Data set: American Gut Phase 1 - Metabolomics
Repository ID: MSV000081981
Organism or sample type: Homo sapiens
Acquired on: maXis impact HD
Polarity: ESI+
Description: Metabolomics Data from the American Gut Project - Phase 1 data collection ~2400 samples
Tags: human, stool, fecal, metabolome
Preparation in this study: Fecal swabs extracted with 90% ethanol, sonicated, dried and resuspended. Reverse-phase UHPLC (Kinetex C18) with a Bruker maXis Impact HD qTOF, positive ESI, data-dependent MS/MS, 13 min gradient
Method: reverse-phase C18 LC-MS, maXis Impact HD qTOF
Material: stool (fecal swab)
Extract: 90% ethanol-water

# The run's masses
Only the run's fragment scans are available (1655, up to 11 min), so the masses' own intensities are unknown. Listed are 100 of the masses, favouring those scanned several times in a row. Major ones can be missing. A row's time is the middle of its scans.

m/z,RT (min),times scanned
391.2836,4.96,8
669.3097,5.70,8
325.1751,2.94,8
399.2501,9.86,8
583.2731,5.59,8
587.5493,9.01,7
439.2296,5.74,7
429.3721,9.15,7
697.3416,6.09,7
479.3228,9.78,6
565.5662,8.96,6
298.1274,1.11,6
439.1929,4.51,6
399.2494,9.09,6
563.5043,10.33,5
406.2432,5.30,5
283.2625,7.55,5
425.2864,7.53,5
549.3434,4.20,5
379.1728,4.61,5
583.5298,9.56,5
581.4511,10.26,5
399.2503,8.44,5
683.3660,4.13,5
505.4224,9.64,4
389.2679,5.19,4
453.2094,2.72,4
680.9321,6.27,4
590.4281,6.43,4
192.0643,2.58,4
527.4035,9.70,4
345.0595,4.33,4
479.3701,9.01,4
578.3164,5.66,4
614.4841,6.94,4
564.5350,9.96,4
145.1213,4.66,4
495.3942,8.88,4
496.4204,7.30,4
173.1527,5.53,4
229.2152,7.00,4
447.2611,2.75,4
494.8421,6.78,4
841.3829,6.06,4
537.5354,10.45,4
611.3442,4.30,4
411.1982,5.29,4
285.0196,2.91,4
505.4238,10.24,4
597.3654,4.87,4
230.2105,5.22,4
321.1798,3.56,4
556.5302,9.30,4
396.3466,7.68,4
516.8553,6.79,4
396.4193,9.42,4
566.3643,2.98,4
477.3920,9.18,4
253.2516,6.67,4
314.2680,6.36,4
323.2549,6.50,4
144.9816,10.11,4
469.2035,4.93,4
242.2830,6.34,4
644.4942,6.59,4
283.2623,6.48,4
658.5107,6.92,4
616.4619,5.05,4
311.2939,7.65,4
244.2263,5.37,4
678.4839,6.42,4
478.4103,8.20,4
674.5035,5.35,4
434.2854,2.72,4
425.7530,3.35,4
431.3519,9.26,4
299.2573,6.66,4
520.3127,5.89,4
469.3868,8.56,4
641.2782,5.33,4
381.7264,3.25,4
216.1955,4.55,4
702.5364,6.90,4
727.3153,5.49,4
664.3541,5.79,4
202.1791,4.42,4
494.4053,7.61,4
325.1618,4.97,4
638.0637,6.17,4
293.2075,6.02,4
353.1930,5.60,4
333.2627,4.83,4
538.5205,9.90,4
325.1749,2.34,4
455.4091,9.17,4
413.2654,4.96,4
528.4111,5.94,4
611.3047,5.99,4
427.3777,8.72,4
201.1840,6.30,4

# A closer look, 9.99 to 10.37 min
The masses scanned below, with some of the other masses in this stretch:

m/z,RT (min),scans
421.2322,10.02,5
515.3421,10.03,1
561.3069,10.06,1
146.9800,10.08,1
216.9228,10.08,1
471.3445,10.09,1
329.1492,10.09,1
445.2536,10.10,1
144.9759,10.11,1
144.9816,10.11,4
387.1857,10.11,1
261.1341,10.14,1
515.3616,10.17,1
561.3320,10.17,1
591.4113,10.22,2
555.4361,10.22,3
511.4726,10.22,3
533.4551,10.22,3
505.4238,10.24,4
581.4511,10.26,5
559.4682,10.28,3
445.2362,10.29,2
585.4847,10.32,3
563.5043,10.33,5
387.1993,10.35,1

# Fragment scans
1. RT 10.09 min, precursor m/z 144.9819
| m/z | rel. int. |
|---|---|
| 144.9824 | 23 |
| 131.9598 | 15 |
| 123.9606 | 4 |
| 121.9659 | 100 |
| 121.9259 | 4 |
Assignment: Reads as inorganic or metal-containing ion.

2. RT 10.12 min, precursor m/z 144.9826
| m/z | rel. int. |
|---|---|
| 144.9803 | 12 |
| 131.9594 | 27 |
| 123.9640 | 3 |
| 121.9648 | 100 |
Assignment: Reads as inorganic or metal-containing ion.

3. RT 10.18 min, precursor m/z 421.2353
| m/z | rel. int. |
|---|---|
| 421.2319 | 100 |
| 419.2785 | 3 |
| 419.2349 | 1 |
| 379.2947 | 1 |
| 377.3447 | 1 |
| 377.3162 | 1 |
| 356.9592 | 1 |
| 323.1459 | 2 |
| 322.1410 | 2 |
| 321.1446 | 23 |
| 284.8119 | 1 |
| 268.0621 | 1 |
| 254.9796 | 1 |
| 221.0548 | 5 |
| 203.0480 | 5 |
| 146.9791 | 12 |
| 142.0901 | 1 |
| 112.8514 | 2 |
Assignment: Composition C18H39NaO7P+; not identified further. This scan alone may not settle the call.

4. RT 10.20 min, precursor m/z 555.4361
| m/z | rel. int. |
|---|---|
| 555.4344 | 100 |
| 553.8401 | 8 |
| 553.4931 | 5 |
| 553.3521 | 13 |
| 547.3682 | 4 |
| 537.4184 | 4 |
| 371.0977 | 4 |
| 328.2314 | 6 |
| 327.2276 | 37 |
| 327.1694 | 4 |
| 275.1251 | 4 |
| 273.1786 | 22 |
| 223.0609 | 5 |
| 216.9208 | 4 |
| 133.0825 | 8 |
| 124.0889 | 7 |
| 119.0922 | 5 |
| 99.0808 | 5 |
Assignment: Fragments with one fitting formula: 99.0808 C6H11O+. No formula scored well. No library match.

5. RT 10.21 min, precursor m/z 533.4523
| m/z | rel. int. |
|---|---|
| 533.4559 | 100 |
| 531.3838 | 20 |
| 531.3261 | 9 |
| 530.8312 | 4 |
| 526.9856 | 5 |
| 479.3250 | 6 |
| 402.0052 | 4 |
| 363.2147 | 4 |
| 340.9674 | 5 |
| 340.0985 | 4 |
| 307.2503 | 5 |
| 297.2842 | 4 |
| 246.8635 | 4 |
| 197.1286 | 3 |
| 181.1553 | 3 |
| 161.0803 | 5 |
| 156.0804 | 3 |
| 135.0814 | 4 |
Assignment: Fragments with one fitting formula: 156.0804 C11H10N+. No formula scored well. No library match.

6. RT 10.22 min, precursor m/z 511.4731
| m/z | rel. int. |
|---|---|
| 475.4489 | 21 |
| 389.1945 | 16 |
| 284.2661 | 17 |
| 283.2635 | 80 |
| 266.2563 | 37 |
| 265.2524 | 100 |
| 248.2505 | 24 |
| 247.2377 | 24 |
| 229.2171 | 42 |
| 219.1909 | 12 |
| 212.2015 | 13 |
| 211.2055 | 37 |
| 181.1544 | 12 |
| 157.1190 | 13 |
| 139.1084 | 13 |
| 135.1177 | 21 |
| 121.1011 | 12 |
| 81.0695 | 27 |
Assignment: Composition C32H63O4+; not identified further.

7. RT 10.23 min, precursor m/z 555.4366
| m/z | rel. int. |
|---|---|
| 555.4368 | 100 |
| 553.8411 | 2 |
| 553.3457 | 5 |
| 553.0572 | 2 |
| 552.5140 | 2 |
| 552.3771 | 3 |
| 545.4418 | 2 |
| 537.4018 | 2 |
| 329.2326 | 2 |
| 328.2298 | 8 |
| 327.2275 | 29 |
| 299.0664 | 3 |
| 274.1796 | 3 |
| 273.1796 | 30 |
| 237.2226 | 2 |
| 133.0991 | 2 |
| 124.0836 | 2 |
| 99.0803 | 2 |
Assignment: Fragments with one fitting formula: 99.0803 C6H11O+. Ranked ion formulas (unconfirmed): C31H59N2O6+, score 0.18. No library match.

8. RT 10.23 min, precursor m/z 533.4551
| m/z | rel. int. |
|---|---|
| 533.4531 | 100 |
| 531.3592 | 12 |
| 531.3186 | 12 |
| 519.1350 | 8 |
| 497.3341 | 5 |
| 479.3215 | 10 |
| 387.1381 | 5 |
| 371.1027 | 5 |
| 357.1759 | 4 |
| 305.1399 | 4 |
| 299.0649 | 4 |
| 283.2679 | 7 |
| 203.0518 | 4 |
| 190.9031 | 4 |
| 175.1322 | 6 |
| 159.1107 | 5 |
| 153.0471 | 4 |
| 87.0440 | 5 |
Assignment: Composition C32H62NaO4+; not identified further. This ion alone may not settle the call.

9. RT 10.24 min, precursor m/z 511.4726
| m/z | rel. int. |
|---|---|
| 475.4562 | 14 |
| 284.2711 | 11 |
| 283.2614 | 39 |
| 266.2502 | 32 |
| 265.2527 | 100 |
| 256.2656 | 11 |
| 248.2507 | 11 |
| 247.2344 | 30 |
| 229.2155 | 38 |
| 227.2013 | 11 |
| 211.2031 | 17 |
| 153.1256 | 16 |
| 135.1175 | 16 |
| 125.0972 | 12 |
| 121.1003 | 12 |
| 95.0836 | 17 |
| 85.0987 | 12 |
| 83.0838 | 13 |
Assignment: Composition C32H63O4+; not identified further.

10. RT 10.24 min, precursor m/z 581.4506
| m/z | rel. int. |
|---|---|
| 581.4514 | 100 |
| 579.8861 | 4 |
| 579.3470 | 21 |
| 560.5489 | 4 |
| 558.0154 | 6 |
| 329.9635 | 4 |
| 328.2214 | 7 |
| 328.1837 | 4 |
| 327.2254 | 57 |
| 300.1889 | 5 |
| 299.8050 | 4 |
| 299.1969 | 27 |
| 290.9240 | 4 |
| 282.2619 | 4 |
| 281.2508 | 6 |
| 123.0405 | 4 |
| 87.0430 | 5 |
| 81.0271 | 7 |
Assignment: Ion formula probably C36H62NaO4+. This scan alone may not settle the call.

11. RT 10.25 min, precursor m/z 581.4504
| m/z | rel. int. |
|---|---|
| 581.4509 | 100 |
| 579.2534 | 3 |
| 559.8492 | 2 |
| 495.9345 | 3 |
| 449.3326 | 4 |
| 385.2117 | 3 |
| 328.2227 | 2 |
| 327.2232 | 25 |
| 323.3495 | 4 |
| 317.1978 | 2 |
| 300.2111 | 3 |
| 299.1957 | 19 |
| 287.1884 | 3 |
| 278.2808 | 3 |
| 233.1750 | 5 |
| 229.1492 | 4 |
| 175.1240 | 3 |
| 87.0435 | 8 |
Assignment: Ion formula probably C36H62NaO4+. This scan alone may not settle the call.

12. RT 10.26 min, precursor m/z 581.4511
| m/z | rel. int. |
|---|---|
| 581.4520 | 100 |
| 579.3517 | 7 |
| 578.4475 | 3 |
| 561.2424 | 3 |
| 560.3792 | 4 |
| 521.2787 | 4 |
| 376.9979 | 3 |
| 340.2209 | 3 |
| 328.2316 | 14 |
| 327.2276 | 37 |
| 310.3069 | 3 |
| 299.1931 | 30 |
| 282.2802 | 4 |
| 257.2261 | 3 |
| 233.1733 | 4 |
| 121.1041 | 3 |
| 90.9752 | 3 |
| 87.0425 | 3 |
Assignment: Ion formula probably C36H62NaO4+. This scan alone may not settle the call.

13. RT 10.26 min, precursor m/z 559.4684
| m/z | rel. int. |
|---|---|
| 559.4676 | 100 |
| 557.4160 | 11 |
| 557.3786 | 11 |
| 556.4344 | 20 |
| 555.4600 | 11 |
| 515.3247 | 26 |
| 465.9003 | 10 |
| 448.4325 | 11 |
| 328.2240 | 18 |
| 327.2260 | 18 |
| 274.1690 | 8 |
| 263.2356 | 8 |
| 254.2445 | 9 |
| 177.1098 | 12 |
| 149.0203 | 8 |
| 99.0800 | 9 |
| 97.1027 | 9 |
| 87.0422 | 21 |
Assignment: Ion formula probably C34H64NaO4+. This ion alone may not settle the call.

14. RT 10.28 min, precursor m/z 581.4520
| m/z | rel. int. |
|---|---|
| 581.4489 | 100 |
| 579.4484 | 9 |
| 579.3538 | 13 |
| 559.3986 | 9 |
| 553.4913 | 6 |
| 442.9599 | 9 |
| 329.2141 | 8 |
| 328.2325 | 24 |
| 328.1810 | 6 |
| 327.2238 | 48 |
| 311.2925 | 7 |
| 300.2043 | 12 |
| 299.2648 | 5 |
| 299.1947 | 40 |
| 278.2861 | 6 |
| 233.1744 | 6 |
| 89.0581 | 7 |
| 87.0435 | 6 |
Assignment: Ion formula probably C36H62NaO4+. This scan alone may not settle the call. Much of the strong signal is not assigned to this ion.

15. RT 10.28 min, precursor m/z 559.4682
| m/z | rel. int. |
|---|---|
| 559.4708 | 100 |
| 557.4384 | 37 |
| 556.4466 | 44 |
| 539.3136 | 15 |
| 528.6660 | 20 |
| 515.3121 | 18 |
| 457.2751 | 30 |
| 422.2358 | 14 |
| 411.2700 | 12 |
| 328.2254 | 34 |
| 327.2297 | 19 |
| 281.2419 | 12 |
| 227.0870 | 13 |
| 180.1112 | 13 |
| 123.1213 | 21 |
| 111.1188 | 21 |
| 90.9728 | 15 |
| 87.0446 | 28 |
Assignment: Ion formula probably C34H64NaO4+. This ion alone may not settle the call.

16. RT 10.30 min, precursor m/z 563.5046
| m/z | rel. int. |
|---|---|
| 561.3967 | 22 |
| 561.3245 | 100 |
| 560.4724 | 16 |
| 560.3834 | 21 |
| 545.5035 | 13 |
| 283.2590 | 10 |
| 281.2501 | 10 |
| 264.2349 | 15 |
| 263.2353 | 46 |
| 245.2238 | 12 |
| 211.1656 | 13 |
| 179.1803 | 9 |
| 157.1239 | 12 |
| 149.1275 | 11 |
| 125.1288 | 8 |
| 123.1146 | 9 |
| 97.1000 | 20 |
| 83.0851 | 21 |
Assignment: Ion formula probably C36H67O4+. Much of the strong signal is not assigned to this ion.

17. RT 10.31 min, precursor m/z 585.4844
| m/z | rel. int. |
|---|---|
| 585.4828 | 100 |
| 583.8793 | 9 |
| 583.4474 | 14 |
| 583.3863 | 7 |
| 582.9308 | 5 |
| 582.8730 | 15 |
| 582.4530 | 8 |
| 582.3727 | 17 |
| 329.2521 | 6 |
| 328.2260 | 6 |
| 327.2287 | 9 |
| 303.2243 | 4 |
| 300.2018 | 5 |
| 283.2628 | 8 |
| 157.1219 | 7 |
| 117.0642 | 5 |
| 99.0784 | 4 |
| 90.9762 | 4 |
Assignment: Ion formula probably C38H65O4+. This scan alone may not settle the call.

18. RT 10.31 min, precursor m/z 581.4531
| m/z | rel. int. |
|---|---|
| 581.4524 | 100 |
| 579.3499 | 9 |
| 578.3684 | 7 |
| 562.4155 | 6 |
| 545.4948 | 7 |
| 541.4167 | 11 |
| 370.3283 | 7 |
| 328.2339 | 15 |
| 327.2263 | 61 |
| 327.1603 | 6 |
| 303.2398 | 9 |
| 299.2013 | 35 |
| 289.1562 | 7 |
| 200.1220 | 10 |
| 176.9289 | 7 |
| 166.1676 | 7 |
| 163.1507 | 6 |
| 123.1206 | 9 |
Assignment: Ion formula probably C36H62NaO4+. This scan alone may not settle the call.

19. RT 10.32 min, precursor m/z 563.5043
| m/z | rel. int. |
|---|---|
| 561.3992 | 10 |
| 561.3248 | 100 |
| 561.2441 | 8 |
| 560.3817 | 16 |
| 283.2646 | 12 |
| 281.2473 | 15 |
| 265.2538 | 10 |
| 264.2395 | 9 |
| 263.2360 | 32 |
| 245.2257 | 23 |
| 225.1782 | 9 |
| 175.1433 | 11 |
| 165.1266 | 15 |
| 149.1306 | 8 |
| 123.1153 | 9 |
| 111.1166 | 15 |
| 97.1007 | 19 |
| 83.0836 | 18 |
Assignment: Ion formula probably C36H67O4+.

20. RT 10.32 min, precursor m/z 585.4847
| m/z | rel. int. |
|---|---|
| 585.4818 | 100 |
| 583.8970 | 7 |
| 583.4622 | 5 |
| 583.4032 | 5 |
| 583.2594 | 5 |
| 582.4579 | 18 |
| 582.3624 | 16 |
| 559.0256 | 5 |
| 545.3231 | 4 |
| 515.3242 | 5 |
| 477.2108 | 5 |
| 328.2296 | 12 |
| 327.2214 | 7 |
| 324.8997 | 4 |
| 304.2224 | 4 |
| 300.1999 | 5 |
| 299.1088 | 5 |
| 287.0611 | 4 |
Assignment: Ion formula probably C38H65O4+. This scan alone may not settle the call.

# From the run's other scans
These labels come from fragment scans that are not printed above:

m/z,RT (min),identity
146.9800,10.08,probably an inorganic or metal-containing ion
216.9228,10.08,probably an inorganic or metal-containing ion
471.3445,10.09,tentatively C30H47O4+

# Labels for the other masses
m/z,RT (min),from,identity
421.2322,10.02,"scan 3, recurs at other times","probably C18H39NaO7P+ (perhaps background, or a peak's tail)"
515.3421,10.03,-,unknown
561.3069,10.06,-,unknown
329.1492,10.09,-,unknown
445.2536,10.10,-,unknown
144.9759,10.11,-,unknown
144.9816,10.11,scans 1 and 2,probably an inorganic or metal-containing ion
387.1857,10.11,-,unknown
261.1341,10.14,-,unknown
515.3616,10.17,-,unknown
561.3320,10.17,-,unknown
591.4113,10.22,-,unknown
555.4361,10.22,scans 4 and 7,unknown
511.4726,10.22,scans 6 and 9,probably C32H63O4+
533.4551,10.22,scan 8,probably C32H62NaO4+
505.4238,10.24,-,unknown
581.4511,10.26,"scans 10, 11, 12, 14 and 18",tentatively C36H62NaO4+
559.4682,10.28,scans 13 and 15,tentatively C34H64NaO4+
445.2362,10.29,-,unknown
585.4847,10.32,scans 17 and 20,tentatively C38H65O4+
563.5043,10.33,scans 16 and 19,tentatively C36H67O4+ (the spectrum may be mixed)
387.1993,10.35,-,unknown